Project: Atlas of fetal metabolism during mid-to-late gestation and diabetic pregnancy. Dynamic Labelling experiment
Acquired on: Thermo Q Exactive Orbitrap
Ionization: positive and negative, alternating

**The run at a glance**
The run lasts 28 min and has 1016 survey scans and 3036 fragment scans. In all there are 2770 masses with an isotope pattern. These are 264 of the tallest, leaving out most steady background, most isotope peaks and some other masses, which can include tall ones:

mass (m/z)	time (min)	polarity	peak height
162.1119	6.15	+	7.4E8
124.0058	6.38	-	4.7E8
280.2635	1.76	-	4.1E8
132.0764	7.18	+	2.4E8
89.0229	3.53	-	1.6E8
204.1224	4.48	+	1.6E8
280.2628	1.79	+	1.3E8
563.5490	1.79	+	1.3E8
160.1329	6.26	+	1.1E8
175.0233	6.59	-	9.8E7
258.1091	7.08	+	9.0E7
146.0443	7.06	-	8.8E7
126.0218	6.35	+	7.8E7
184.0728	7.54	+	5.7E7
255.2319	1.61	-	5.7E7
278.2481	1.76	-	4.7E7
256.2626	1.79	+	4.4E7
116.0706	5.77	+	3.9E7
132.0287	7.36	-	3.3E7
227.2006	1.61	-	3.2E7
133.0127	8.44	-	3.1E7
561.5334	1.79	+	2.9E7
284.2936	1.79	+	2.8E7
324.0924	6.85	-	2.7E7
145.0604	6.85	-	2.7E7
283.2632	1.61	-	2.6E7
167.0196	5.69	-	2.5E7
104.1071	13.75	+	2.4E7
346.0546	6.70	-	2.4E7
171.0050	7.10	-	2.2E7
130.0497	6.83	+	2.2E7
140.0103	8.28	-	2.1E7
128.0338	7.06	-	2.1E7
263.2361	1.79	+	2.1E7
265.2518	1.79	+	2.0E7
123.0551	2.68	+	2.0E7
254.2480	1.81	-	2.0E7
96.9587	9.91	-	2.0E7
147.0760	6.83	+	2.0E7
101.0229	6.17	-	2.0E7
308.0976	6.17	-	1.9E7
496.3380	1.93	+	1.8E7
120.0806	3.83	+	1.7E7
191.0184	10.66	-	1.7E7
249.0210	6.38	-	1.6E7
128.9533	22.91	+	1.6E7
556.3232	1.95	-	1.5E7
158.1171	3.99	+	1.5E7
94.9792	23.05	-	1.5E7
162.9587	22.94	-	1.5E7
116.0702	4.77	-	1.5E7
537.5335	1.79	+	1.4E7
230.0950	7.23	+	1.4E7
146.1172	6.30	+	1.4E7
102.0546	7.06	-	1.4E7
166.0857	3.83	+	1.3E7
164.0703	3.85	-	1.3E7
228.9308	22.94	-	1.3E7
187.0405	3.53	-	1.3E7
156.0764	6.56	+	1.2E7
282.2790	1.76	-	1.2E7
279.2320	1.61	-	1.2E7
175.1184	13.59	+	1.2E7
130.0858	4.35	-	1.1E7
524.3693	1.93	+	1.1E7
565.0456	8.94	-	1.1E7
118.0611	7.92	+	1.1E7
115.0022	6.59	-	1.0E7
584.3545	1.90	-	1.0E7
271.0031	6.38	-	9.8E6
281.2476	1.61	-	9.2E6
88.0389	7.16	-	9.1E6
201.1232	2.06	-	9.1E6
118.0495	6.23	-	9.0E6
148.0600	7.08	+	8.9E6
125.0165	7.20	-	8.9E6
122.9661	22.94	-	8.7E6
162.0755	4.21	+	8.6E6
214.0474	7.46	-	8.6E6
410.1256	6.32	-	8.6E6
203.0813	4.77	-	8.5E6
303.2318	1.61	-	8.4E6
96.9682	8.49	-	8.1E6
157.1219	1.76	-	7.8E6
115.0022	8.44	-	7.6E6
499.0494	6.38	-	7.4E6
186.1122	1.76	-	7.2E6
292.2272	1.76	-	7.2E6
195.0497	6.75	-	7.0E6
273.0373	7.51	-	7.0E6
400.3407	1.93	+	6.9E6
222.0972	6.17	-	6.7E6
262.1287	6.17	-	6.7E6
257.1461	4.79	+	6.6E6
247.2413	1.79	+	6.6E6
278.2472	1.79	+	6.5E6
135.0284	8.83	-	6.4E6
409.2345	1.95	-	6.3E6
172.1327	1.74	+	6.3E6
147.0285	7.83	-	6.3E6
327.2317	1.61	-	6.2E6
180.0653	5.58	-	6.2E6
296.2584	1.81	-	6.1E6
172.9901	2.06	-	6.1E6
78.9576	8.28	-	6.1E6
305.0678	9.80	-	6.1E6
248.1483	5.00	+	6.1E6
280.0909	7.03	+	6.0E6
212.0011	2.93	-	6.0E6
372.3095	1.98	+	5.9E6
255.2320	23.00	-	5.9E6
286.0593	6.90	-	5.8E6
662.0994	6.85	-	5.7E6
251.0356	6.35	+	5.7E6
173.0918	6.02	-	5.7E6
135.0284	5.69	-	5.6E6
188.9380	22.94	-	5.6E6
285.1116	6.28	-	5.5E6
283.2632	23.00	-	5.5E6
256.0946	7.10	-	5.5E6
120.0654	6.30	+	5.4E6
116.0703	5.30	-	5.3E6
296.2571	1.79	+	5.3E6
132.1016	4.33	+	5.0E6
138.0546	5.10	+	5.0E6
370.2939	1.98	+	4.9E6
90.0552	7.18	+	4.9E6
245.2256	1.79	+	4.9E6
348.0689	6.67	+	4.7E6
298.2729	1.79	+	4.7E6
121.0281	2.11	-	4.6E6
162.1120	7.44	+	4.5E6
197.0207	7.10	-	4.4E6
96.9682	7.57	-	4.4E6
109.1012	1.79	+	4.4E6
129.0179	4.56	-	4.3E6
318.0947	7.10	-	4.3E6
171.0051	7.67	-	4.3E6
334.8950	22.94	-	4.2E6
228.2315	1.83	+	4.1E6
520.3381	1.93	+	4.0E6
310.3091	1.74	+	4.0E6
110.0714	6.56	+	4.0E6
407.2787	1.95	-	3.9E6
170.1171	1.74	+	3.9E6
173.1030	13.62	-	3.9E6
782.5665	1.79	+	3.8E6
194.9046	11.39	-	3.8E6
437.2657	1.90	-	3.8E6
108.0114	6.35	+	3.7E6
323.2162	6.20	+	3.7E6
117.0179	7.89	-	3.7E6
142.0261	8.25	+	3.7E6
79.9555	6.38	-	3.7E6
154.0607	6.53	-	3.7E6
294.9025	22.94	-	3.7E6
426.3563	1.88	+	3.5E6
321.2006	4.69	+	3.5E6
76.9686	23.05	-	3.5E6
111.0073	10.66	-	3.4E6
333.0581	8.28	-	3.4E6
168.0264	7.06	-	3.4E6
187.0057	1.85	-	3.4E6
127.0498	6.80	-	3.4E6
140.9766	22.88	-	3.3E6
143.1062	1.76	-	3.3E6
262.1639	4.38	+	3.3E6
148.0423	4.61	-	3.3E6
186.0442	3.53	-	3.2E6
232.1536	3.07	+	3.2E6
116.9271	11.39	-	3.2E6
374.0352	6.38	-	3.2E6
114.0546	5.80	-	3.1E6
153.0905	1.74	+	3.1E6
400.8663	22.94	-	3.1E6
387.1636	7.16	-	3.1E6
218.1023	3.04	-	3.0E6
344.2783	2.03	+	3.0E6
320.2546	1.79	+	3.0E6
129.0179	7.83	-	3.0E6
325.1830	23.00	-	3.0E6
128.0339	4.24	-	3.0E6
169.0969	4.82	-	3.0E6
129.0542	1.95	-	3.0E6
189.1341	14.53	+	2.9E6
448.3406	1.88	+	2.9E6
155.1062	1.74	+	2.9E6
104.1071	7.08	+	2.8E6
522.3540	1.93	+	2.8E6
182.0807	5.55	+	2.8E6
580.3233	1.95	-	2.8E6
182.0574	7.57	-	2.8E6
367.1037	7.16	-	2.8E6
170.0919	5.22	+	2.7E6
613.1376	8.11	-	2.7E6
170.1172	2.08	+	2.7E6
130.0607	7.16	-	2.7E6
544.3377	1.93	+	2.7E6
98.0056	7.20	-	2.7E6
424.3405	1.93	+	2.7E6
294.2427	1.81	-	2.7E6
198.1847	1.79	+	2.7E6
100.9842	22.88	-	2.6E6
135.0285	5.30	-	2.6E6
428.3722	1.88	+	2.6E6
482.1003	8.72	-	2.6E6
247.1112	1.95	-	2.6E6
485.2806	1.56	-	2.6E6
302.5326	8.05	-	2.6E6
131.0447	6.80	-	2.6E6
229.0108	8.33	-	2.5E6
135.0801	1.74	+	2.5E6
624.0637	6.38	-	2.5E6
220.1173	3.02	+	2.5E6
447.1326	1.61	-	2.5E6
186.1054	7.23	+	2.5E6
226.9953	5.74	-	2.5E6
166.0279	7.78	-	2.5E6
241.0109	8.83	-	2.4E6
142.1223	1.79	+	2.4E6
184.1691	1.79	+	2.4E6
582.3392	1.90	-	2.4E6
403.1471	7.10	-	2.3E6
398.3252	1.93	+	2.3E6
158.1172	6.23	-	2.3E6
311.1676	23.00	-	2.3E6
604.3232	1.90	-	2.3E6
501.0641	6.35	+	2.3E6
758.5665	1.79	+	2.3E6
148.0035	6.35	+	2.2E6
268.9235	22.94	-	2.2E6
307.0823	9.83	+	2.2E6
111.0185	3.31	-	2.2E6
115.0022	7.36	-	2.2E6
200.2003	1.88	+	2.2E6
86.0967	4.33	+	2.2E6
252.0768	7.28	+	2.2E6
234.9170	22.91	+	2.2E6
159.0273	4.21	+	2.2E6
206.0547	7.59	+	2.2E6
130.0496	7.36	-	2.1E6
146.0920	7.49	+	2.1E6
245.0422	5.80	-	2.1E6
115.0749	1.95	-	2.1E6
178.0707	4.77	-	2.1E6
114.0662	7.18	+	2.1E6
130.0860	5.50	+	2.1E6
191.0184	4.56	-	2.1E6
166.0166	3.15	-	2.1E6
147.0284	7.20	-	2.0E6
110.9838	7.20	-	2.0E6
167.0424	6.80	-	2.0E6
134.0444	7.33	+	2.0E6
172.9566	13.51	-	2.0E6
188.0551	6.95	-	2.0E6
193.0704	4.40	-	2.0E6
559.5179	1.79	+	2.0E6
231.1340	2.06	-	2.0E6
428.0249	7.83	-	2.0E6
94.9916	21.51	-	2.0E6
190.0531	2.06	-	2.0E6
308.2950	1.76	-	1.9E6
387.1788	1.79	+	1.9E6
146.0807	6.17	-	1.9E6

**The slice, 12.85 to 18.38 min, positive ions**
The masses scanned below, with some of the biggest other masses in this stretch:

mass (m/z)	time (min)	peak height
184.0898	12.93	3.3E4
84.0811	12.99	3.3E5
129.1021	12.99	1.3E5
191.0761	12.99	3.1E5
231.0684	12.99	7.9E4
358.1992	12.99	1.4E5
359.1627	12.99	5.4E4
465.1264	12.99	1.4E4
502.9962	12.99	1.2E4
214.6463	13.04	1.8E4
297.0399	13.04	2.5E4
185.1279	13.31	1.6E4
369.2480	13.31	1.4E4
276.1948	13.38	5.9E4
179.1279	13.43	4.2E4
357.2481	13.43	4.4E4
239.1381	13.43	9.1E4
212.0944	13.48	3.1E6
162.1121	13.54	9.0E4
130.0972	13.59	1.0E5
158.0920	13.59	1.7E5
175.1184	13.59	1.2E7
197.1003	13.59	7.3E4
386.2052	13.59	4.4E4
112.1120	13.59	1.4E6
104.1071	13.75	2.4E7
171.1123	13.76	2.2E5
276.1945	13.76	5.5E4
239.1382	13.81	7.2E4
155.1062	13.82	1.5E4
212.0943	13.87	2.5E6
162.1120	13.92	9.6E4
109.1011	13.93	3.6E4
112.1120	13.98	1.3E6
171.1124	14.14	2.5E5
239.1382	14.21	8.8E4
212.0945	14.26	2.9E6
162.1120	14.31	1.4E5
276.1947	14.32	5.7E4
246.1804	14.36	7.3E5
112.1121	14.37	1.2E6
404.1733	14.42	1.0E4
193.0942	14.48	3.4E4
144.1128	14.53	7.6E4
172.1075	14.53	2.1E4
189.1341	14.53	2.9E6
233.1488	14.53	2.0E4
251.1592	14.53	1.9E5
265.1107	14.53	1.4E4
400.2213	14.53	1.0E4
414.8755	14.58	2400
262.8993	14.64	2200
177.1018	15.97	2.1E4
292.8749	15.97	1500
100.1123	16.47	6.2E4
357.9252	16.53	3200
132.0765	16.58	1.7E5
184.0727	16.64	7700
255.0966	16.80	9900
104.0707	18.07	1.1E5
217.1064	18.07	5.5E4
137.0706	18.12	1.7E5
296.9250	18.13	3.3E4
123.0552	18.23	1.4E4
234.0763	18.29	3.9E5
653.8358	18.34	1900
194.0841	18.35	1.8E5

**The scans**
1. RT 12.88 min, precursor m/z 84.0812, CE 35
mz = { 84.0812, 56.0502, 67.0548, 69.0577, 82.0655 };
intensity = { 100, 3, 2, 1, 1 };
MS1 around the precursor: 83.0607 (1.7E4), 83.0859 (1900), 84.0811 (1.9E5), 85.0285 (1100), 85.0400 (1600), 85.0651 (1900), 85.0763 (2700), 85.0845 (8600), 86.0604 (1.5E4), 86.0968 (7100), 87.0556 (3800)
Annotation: Composition C5H10N+; not identified further. (p = 1.00).
Peaks: 84.0812 precursor | 67.0548 C5H7+ (NH3 lost) | 56.0502 C3H6N+ (C2H4 lost)
Ranked candidates: 1,2,3,6-Tetrahydropyridine, C1=CCNCC1 as [M+H]+: 0.23 | Pentanenitrile, CCCCC#N as [M+H]+: 0.07 | Prolinol, OCC1CCCN1 as [M+H-H2O]+: 0.03 | not listed: 0.67

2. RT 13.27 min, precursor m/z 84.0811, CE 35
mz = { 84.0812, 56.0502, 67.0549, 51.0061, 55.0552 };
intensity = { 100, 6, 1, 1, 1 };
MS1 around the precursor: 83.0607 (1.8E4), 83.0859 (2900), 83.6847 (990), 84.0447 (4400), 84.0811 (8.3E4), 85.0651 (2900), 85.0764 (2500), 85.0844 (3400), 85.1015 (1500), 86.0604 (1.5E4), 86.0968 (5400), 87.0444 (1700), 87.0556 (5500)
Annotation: Composition C5H10N+; not identified further. (p = 1.00).
Peaks: 84.0812 precursor | 67.0549 C5H7+ (NH3 lost) | 56.0502 C3H6N+ (C2H4 lost) | 55.0552 C4H7+ (CH3N lost)
Ranked candidates: Prolinol, OCC1CCCN1 as [M+H-H2O]+: 0.26 | piperidin-3-ol, OC1CCCNC1 as [M+H-H2O]+: 0.10 | Tetrahydropyridine, C1=CNCCC1 as [M+H]+: 0.05 | not listed: 0.59

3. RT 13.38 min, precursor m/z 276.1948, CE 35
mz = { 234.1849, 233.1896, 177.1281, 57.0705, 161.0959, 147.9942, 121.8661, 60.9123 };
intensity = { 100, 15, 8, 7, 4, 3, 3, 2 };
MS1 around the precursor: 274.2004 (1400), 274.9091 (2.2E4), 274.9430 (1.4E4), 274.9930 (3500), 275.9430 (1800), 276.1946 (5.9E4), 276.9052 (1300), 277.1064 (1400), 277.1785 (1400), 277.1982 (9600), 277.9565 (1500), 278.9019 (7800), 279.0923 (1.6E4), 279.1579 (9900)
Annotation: Composition C17H26NO2+; not identified further. (p = 0.93).
Peaks: 234.1849 C15H24NO+ (C2H2O lost) | 233.1896 C16H25O+ (HNCO lost) | 177.1281 C12H17O+ (C5H9NO lost) | 161.0959 C11H13O+ | 57.0705 C4H9+
Ranked candidates for C17H25NO2 [M+H]+: CC(C)(C)c1cc(C2CC(=O)N2)cc(C(C)(C)C)c1O (in silico): 0.10 | 3-(3,5-ditert-butyl-2-hydroxyphenyl)prop-2-enamide, CC(C)(C)c1cc(C=CC(N)=O)c(O)c(C(C)(C)C)c1: 0.03 | not listed: 0.87

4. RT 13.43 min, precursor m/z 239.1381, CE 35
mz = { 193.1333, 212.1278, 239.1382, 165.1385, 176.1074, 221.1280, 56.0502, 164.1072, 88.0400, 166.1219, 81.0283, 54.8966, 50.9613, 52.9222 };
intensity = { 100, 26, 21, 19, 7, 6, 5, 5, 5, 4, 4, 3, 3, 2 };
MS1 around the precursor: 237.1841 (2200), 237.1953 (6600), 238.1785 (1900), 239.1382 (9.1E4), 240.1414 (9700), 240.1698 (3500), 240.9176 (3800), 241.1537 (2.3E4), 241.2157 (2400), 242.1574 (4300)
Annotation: Composition C12H19N2O3+; not identified further. (p = 0.98). Likely class: Carboxylic acids and derivatives.
Peaks: 239.1382 precursor | 221.1280 C12H17N2O2+ (H2O lost) | 212.1278 C11H18NO3+ (HCN lost) | 193.1333 C11H17N2O+ (CH2O2 lost) | 176.1074 C11H14NO+ (CH5NO2 lost) | 166.1219 C10H16NO+ (C2H3NO2 lost) | 165.1385 C10H17N2+ (C2H2O3 lost) | 164.1072 C10H14NO+ (C2H5NO2 lost) | 88.0400 C3H6NO2+ | 56.0502 C3H6N+
Ranked candidates for C12H18N2O3 [M+H]+: O=C(O)C1C2CNCC(C2)C2CCCC(=O)N21: 0.04 | 2-amino-6-(2-formyl-5-methylpyrrol-1-yl)hexanoic acid, Cc1ccc(C=O)n1CCCCC(N)C(=O)O (in silico): 0.04 | O=C(O)C1CC2(CN1)CC1(CCCC1)NC2=O: 0.03 | not listed: 0.89

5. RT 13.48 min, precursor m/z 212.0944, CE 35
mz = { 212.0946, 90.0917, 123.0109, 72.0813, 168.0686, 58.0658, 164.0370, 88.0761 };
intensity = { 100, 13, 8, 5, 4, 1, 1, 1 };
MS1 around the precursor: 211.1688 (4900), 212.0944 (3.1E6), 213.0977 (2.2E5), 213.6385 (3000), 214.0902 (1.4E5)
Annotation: Composition C7H18NO4S+; not identified further. (p = 1.00). Likely class: Organic sulfonic acids and derivatives.
Peaks: 212.0946 precursor | 168.0686 C5H14NO3S+ (C2H4O lost) | 164.0370 C5H10NO3S+ | 123.0109 C3H7O3S+ (C4H11NO lost) | 90.0917 C4H12NO+ | 88.0761 C4H10NO+ | 72.0813 C4H10N+ | 58.0658 C3H8N+

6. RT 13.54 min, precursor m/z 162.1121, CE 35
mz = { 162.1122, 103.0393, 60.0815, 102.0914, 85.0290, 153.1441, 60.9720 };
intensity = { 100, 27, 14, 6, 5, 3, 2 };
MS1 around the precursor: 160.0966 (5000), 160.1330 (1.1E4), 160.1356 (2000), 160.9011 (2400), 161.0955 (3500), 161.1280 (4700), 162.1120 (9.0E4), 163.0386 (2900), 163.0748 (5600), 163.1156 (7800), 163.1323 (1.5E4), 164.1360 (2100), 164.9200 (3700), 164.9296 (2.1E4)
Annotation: Composition C7H16NO3+; not identified further. (p = 1.00).
Peaks: 162.1122 precursor | 103.0393 C4H7O3+ (C3H9N lost) | 102.0914 C5H12NO+ (C2H4O2 lost) | 85.0290 C4H5O2+ | 60.0815 C3H10N+

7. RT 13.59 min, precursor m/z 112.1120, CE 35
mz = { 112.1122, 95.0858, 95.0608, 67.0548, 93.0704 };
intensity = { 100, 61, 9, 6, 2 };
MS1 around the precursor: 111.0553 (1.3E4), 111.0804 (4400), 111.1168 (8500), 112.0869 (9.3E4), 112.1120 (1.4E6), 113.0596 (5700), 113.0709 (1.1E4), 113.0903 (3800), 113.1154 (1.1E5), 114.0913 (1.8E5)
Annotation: Composition C7H14N+; not identified further. (p = 1.00).
Peaks: 112.1122 precursor | 95.0858 C7H11+ (NH3 lost) | 67.0548 C5H7+ (C2H7N lost)

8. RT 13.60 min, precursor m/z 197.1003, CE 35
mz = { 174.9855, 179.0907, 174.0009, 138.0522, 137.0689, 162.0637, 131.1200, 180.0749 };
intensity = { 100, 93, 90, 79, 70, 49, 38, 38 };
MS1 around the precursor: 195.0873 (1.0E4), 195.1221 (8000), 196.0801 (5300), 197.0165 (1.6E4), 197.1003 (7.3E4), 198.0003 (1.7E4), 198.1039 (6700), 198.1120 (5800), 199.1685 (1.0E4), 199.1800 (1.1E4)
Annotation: Likely Arginine, NC(N)=NCCCC(N)C(=O)O (C6H14N4O2, [M+Na]+). (p = 0.90). Likely class: Carboxylic acids and derivatives.
Peaks: 180.0749 C6H11N3NaO2+ (NH3 lost) | 179.0907 C6H12N4NaO+ (H2O lost) | 138.0522 C5H9NNaO2+ (CH5N3 lost) | 137.0689 C5H10N2NaO+ (CH4N2O lost)
Ranked candidates for C6H14N4O2 [M+Na]+: Arginine, NC(N)=NCCCC(N)C(=O)O: 0.90 | not listed: 0.10

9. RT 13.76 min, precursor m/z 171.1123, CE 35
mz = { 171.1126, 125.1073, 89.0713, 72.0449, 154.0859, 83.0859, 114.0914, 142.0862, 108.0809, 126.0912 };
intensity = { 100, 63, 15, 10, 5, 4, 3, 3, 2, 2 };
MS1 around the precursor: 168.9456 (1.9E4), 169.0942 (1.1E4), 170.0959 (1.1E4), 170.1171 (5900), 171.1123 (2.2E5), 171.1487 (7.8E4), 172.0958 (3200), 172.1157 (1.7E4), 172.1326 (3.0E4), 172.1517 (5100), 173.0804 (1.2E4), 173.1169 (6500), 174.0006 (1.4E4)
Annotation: Composition C8H15N2O2+; not identified further. (p = 0.99).
Peaks: 171.1126 precursor | 154.0859 C8H12NO2+ (NH3 lost) | 142.0862 C7H12NO2+ (CH3N lost) | 125.1073 C7H13N2+ (CH2O2 lost) | 114.0914 C6H12NO+ (C2H3NO lost) | 89.0713 C3H9N2O+ (C5H6O lost) | 83.0859 C6H11+ (C2H4N2O2 lost) | 72.0449 C3H6NO+ (C5H9NO lost)

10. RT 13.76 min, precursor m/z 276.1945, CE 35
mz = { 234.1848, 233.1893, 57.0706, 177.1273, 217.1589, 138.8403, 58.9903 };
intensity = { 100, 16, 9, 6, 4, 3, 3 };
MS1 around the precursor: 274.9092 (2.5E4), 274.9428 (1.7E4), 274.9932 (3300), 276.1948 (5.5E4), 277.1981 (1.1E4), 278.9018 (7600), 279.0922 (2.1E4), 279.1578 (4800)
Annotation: Composition C17H26NO2+; not identified further. (p = 0.99).
Peaks: 234.1848 C15H24NO+ (C2H2O lost) | 233.1893 C16H25O+ (HNCO lost) | 177.1273 C12H17O+ (C5H9NO lost) | 57.0706 C4H9+

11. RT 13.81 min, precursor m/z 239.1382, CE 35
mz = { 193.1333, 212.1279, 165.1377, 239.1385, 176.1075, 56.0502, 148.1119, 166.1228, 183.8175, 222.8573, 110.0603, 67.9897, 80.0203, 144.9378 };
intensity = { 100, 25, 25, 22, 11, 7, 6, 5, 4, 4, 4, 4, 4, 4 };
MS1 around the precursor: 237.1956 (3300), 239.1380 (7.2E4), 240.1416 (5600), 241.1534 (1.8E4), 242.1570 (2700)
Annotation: Composition C12H19N2O3+; not identified further. (p = 0.98). Likely class: Carboxylic acids and derivatives.
Peaks: 239.1385 precursor | 212.1279 C11H18NO3+ (HCN lost) | 193.1333 C11H17N2O+ (CH2O2 lost) | 176.1075 C11H14NO+ (CH5NO2 lost) | 166.1228 C10H16NO+ (C2H3NO2 lost) | 165.1377 C10H17N2+ (C2H2O3 lost) | 148.1119 C10H14N+ (C2H5NO3 lost) | 110.0603 C6H8NO+ | 56.0502 C3H6N+
Ranked candidates for C12H18N2O3 [M+H]+: O=C(O)C1C2CNCC(C2)C2CCCC(=O)N21: 0.04 | 2-amino-6-(2-formyl-5-methylpyrrol-1-yl)hexanoic acid, Cc1ccc(C=O)n1CCCCC(N)C(=O)O (in silico): 0.04 | O=C(O)C1CC2(CN1)CC1(CCCC1)NC2=O: 0.03 | not listed: 0.89

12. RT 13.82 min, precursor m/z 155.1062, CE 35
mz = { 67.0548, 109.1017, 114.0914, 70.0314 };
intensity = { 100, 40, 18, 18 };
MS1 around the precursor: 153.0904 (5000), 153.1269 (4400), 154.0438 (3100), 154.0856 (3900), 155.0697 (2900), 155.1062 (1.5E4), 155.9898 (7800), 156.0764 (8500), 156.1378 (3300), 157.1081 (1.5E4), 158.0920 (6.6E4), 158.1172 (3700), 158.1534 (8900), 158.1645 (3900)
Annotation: C9H15O2+; most likely C9H14O2 as [M+H]+. No structure assigned. (p = 0.86).
Peaks: 109.1017 C8H13+ (CH2O2 lost) | 67.0548 C5H7+ (C4H8O2 lost)

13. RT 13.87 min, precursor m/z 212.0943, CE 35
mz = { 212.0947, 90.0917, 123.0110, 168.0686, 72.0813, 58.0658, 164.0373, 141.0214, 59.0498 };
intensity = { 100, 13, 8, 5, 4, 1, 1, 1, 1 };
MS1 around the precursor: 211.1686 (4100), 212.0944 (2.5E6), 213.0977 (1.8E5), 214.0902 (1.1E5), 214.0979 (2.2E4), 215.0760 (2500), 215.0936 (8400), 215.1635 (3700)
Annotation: Composition C7H18NO4S+; not identified further. (p = 1.00). Likely class: Organic sulfonic acids and derivatives.
Peaks: 212.0947 precursor | 168.0686 C5H14NO3S+ (C2H4O lost) | 164.0373 C5H10NO3S+ | 141.0214 C3H9O4S+ (C4H9N lost) | 123.0110 C3H7O3S+ (C4H11NO lost) | 90.0917 C4H12NO+ | 72.0813 C4H10N+ | 59.0498 C3H7O+ | 58.0658 C3H8N+

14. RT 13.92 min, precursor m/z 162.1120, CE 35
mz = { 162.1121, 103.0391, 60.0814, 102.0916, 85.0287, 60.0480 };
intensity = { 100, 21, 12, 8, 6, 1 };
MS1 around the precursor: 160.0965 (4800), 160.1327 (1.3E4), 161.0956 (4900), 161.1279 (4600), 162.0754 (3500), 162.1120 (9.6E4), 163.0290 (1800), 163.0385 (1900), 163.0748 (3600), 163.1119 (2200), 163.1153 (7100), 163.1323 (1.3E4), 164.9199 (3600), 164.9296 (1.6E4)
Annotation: Composition C7H16NO3+; not identified further. (p = 1.00).
Peaks: 162.1121 precursor | 103.0391 C4H7O3+ (C3H9N lost) | 102.0916 C5H12NO+ (C2H4O2 lost) | 85.0287 C4H5O2+ | 60.0814 C3H10N+

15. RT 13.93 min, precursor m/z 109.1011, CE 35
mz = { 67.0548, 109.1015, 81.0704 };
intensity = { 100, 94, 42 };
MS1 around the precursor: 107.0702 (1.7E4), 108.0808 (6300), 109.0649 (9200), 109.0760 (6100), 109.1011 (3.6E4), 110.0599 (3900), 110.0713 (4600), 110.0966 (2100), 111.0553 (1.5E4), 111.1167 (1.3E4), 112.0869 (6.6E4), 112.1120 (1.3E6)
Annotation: Composition C8H13+; not identified further. (p = 1.00).
Peaks: 109.1015 precursor | 81.0704 C6H9+ (C2H4 lost) | 67.0548 C5H7+ (C3H6 lost)

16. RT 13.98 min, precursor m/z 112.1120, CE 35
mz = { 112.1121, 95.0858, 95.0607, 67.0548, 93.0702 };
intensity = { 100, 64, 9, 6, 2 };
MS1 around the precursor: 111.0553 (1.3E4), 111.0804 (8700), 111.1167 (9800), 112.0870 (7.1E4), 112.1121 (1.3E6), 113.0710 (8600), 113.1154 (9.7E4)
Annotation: Composition C7H14N+; not identified further. (p = 1.00).
Peaks: 112.1121 precursor | 95.0858 C7H11+ (NH3 lost) | 67.0548 C5H7+ (C2H7N lost)

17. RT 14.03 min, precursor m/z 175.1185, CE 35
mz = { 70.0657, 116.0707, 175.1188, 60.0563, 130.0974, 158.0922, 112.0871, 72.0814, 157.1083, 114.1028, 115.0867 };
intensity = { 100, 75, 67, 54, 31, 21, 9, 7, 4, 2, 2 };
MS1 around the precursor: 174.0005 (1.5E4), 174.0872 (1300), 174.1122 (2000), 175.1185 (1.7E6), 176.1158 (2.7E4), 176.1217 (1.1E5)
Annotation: This mass peaks at the same time as that of scan 8, and the two masses fit one molecule, C6H14N4O2, as [M+Na]+ there and [M+H]+ here. [M+H]+, C6H14N4O2, N=C(N)NCCCC(N)C(=O)O, Arginine [level 2]. (Organic acids and derivatives / Carboxylic acids and derivatives).
Peaks: 175.1188 precursor | 158.0922 C6H12N3O2+ (NH3 lost) | 157.1083 C6H13N4O+ (H2O lost) | 130.0974 C5H12N3O+ (CH3NO lost) | 116.0707 C5H10NO2+ (piece *CCCC(N)C(=O)O) | 115.0867 C5H11N2O+ (CH4N2O lost) | 114.1028 C5H12N3+ (CH3NO2 lost) | 112.0871 C5H10N3+ (CH5NO2 lost) | 72.0814 C4H10N+ | 70.0657 C4H8N+

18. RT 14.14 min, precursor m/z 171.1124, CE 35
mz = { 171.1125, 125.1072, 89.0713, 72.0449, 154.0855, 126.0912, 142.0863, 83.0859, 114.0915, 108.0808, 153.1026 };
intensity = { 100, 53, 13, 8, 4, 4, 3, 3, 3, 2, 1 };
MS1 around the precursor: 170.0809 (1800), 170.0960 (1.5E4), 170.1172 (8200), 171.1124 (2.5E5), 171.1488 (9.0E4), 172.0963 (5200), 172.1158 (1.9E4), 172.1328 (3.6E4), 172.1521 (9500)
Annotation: Composition C8H15N2O2+; not identified further. (p = 0.99).
Peaks: 171.1125 precursor | 154.0855 C8H12NO2+ (NH3 lost) | 142.0863 C7H12NO2+ (CH3N lost) | 126.0912 C7H12NO+ (CH3NO lost) | 125.1072 C7H13N2+ (CH2O2 lost) | 114.0915 C6H12NO+ (C2H3NO lost) | 108.0808 C7H10N+ (CH5NO2 lost) | 89.0713 C3H9N2O+ (C5H6O lost) | 83.0859 C6H11+ (C2H4N2O2 lost) | 72.0449 C3H6NO+ (C5H9NO lost)

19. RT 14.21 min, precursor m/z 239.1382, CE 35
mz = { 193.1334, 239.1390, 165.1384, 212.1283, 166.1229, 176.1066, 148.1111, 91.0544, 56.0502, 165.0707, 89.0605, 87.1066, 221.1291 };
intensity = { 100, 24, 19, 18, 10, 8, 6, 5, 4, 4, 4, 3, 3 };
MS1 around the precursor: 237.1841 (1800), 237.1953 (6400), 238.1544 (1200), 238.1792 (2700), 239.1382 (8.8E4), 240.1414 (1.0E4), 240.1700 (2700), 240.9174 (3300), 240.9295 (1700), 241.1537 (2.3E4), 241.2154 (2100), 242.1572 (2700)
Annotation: Composition C12H19N2O3+; not identified further. (p = 0.98). Likely class: Carboxylic acids and derivatives.
Peaks: 239.1390 precursor | 212.1283 C11H18NO3+ (HCN lost) | 193.1334 C11H17N2O+ (CH2O2 lost) | 176.1066 C11H14NO+ (CH5NO2 lost) | 166.1229 C10H16NO+ (C2H3NO2 lost) | 165.1384 C10H17N2+ (C2H2O3 lost) | 148.1111 C10H14N+ (C2H5NO3 lost) | 91.0544 C7H7+
Ranked candidates for C12H18N2O3 [M+H]+: O=C(O)C1C2CNCC(C2)C2CCCC(=O)N21: 0.04 | 2-amino-6-(2-formyl-5-methylpyrrol-1-yl)hexanoic acid, Cc1ccc(C=O)n1CCCCC(N)C(=O)O (in silico): 0.04 | O=C(O)C1CC2(CN1)CC1(CCCC1)NC2=O: 0.03 | not listed: 0.89

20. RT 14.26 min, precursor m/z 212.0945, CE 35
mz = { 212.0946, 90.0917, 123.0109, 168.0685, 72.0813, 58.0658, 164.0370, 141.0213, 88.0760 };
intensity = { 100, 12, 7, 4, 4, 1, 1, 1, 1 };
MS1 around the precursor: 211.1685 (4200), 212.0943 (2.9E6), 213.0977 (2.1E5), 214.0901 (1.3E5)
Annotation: Composition C7H18NO4S+; not identified further. (p = 1.00). Likely class: Organic sulfonic acids and derivatives.
Peaks: 212.0946 precursor | 168.0685 C5H14NO3S+ (C2H4O lost) | 164.0370 C5H10NO3S+ | 141.0213 C3H9O4S+ (C4H9N lost) | 123.0109 C3H7O3S+ (C4H11NO lost) | 90.0917 C4H12NO+ | 88.0760 C4H10NO+ | 72.0813 C4H10N+ | 58.0658 C3H8N+

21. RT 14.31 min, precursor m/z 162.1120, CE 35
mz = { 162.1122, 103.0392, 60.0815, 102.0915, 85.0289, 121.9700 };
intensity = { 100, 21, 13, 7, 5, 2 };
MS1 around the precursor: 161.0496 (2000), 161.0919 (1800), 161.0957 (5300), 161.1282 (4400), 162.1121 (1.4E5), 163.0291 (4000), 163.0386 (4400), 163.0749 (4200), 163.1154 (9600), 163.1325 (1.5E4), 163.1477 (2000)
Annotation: Composition C7H16NO3+; not identified further. (p = 1.00).
Peaks: 162.1122 precursor | 103.0392 C4H7O3+ (C3H9N lost) | 102.0915 C5H12NO+ (C2H4O2 lost) | 85.0289 C4H5O2+ | 60.0815 C3H10N+

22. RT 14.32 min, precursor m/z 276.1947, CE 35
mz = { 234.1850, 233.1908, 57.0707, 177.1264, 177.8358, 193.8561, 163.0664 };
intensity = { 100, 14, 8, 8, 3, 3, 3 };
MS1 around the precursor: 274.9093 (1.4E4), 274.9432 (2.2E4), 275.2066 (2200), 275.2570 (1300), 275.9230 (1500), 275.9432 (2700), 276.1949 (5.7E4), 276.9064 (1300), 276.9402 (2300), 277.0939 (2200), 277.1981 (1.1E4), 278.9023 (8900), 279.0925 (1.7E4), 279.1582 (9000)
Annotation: Composition C17H26NO2+; not identified further. (p = 0.99).
Peaks: 234.1850 C15H24NO+ (C2H2O lost) | 233.1908 C16H25O+ (HNCO lost) | 177.1264 C12H17O+ (C5H9NO lost) | 57.0707 C4H9+

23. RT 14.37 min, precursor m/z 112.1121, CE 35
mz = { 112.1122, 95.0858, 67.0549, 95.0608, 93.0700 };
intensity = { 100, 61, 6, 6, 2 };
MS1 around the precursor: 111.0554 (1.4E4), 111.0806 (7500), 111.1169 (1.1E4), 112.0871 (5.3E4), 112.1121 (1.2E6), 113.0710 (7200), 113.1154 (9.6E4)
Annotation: Composition C7H14N+; not identified further. (p = 1.00).
Peaks: 112.1122 precursor | 95.0858 C7H11+ (NH3 lost) | 67.0549 C5H7+ (C2H7N lost)

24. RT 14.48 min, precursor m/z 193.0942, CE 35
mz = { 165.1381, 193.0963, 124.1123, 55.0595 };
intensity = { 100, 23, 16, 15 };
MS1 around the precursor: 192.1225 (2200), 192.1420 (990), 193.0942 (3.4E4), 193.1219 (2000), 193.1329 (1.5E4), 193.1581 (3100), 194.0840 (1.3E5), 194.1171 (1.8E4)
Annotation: Composition C8H14N2NaO2+; not identified further. This ion alone may not settle the call. Much of the strong signal is not assigned to this ion.

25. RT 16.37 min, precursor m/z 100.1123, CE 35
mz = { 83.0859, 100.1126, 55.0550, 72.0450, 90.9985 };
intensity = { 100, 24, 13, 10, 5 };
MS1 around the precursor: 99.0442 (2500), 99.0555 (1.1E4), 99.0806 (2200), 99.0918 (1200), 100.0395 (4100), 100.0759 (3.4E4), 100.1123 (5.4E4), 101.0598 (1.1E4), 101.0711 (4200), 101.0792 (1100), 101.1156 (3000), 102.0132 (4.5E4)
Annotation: Composition C6H14N+; not identified further. (p = 1.00). Likely class: Organonitrogen compounds.
Peaks: 100.1126 precursor | 83.0859 C6H11+ (NH3 lost) | 55.0550 C4H7+ (C2H7N lost)

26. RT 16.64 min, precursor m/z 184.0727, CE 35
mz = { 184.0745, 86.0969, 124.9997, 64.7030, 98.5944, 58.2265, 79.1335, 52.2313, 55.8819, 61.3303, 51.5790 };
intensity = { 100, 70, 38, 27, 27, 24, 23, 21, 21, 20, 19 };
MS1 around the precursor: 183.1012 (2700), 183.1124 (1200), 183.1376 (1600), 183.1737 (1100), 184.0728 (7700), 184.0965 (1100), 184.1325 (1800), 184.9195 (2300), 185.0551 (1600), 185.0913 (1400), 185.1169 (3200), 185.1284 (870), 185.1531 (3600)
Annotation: Composition C5H15NO4P+; not identified further.

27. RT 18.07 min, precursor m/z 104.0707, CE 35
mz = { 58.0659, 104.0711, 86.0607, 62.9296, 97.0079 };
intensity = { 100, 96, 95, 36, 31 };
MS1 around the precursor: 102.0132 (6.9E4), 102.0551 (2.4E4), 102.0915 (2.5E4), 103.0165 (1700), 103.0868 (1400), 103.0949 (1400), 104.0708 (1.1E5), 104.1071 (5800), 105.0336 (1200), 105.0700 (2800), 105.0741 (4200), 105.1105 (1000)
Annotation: Best ion formula, uncertain: C4H10NO2+. (p = 0.88).
Peaks: 104.0711 precursor | 86.0607 C4H8NO+ (H2O lost) | 58.0659 C3H8N+ (CH2O2 lost)

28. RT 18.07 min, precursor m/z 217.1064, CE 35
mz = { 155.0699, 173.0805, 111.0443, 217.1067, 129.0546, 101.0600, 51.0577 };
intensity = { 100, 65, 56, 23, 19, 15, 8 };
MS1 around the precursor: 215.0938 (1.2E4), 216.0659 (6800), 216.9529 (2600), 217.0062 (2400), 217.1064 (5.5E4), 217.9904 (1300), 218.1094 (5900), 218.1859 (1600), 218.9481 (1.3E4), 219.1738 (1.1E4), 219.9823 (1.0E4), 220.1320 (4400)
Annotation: [M+H]+ of C10H16O5; a weak lead is Lactone G (AA-DEG), O=C1CCCCC(=O)OCCOCCO1 or something close to it. (p = 0.61).
Peaks: 217.1067 precursor | 173.0805 C8H13O4+ (C2H4O lost) | 155.0699 C8H11O3+ (C2H6O2 lost) | 129.0546 C6H9O3+ (C4H8O2 lost) | 111.0443 C6H7O2+ | 101.0600 C5H9O2+
Ranked candidates for C10H16O5 [M+H]+: Lactone G (AA-DEG), O=C1CCCCC(=O)OCCOCCO1: 0.30 | not listed: 0.70

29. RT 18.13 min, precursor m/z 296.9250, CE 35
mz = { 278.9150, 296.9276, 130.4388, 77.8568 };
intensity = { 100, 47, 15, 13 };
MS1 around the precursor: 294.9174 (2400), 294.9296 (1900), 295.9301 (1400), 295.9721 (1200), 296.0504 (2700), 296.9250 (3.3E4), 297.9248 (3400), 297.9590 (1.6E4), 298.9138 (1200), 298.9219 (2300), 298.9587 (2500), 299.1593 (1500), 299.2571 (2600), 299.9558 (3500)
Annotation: Reads as inorganic or metal-containing ion. A better scan would help confirm this. (p = 0.78)

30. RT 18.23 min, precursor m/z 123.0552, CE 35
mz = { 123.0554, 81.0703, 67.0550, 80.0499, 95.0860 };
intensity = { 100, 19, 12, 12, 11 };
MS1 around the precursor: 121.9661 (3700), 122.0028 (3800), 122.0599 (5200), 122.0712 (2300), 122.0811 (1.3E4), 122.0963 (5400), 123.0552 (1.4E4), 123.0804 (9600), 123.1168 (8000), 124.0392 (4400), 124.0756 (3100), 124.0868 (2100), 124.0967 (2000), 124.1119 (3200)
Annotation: Composition C6H7N2O+; not identified further. The spectrum may be mixed.

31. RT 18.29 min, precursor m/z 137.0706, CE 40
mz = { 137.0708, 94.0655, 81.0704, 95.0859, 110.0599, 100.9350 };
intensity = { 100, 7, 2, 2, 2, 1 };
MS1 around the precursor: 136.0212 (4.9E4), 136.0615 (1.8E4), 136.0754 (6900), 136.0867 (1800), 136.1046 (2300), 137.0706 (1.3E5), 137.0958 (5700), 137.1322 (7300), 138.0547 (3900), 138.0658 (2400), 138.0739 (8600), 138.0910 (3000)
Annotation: [M]+ of C7H9N2O; best candidate, uncertain: 1-Methylnicotinamide, C[n+]1cccc(C(N)=O)c1. (p = 0.54). Likely class: Pyridines and derivatives.
Peaks: 137.0708 precursor | 110.0599 C6H8NO+ (HCN lost) | 94.0655 C6H8N+ (HNCO lost) | 81.0704 C6H9+ (CN2O lost)
Ranked candidates for C7H9N2O [M]+: 1-Methylnicotinamide, C[n+]1cccc(C(N)=O)c1: 0.54 | not listed: 0.46

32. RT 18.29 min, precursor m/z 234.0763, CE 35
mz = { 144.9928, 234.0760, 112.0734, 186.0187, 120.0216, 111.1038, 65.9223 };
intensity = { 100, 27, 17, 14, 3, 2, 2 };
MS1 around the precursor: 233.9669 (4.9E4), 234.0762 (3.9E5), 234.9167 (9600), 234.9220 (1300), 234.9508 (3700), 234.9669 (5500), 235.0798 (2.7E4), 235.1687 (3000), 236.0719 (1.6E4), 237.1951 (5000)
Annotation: [M+Na]+ of C7H17NO4S; best candidate, uncertain: C[N+](C)(CCO)CCCS(=O)(=O)[O-]. (p = 0.52). Likely class: Organic sulfonic acids and derivatives.
Peaks: 234.0760 precursor | 144.9928 C3H6NaO3S+ (C4H11NO lost) | 112.0734 C4H11NNaO+
Ranked candidates for C7H17NO4S [M+Na]+: C[N+](C)(CCO)CCCS(=O)(=O)[O-]: 0.52 | not listed: 0.48

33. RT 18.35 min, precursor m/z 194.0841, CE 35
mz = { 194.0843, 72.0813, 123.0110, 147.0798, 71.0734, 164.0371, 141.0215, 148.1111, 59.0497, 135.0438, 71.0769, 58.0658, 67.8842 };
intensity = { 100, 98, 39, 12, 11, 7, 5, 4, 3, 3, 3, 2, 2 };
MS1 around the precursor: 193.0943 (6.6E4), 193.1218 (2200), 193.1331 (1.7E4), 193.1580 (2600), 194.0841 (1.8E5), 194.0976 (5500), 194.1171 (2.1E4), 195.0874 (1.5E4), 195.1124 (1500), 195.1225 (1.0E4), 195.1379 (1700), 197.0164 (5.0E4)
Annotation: Best ion formula, uncertain: C7H16NO3S+. (p = 0.77).
Peaks: 194.0843 precursor | 164.0371 C5H10NO3S+ (C2H6 lost) | 123.0110 C3H7O3S+ (C4H9N lost) | 72.0813 C4H10N+

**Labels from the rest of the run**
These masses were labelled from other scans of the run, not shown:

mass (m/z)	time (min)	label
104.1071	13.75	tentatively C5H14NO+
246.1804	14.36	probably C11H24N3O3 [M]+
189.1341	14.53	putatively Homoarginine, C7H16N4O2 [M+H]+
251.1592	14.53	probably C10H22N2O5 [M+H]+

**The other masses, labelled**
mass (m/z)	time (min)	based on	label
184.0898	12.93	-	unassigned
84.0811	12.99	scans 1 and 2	C5H10N+
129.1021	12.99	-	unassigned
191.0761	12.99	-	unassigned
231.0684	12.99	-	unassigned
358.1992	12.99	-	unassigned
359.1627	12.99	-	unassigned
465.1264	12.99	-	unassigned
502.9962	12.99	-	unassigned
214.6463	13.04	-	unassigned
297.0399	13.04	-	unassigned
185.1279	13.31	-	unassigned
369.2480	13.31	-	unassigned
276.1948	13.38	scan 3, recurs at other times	C17H26NO2+ (perhaps background, or a peak's tail)
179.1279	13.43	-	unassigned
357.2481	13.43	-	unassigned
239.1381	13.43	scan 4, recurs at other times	C12H19N2O3+ (perhaps background, or a peak's tail)
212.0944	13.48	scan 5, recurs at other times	C7H18NO4S+ (perhaps background, or a peak's tail)
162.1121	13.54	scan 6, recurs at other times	C7H16NO3+ (perhaps background, or a peak's tail)
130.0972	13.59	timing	probably an in-source fragment of the molecule that gives 175.1184 (putatively Arginine)
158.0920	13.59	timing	probably [M+H-NH3]+ of the molecule that gives 175.1184 (putatively Arginine)
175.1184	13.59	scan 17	putatively Arginine, C6H14N4O2 [M+H]+
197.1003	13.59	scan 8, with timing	probably [M+Na]+ of the molecule that gives 175.1184 (putatively Arginine)
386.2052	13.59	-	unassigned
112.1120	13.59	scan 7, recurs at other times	C7H14N+ (perhaps background, or a peak's tail)
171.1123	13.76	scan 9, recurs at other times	C8H15N2O2+ (perhaps background, or a peak's tail)
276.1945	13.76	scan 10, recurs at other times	C17H26NO2+ (perhaps background, or a peak's tail)
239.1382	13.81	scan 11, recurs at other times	C12H19N2O3+ (perhaps background, or a peak's tail)
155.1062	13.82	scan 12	probably C9H14O2 [M+H]+
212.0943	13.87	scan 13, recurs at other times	C7H18NO4S+ (perhaps background, or a peak's tail)
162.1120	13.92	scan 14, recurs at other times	C7H16NO3+ (perhaps background, or a peak's tail)
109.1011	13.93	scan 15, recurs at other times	C8H13+ (perhaps background, or a peak's tail)
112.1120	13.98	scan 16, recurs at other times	C7H14N+ (perhaps background, or a peak's tail)
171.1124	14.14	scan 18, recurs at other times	C8H15N2O2+ (perhaps background, or a peak's tail)
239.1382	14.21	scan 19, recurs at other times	C12H19N2O3+ (perhaps background, or a peak's tail)
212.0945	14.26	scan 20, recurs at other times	C7H18NO4S+ (perhaps background, or a peak's tail)
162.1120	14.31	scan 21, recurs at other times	C7H16NO3+ (perhaps background, or a peak's tail)
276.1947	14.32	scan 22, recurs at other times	C17H26NO2+ (perhaps background, or a peak's tail)
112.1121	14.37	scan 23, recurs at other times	C7H14N+ (perhaps background, or a peak's tail)
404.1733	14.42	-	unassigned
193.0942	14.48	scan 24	probably C8H14N2NaO2+ (the spectrum may be mixed)
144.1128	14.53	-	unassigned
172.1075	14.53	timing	probably [M+H-NH3]+ of the molecule that gives 189.1341 (putatively Homoarginine)
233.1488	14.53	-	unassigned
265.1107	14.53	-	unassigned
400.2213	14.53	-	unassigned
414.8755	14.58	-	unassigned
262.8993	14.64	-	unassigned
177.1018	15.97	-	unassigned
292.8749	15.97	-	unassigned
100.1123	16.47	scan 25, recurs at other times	C6H14N+ (perhaps background, or a peak's tail)
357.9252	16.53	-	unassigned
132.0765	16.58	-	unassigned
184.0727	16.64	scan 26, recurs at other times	probably C5H15NO4P+ (perhaps background, or a peak's tail)
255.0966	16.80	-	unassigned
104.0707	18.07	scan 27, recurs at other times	tentatively C4H10NO2+ (perhaps background, or a peak's tail)
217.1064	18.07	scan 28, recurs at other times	tentatively Lactone G (AA-DEG) or an isomer, C10H16O5 [M+H]+, usually a lab contaminant (perhaps background, or a peak's tail)
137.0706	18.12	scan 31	tentatively 1-Methylnicotinamide, C7H9N2O [M]+
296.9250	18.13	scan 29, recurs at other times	probably an inorganic or metal-containing ion (perhaps background, or a peak's tail)
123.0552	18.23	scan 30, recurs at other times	probably C6H7N2O+ (the spectrum may be mixed) (perhaps background, or a peak's tail)
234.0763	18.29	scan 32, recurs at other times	tentatively C[N+](C)(CCO)CCCS(=O)(=O)[O-], C7H17NO4S [M+Na]+, usually a lab contaminant (perhaps background, or a peak's tail)
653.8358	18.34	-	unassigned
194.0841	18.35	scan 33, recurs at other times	tentatively C7H16NO3S+ (perhaps background, or a peak's tail)

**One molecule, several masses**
- At 13.59 min, 4 masses probably come from one molecule, putatively Arginine (C6H14N4O2): 175.1184 [M+H]+, 197.1003 [M+Na]+, 158.0920 [M+H-NH3]+ and 130.0972 fragment.
- At 14.53 min, 2 masses probably come from one molecule, putatively Homoarginine (C7H16N4O2): 189.1341 [M+H]+ and 172.1075 [M+H-NH3]+.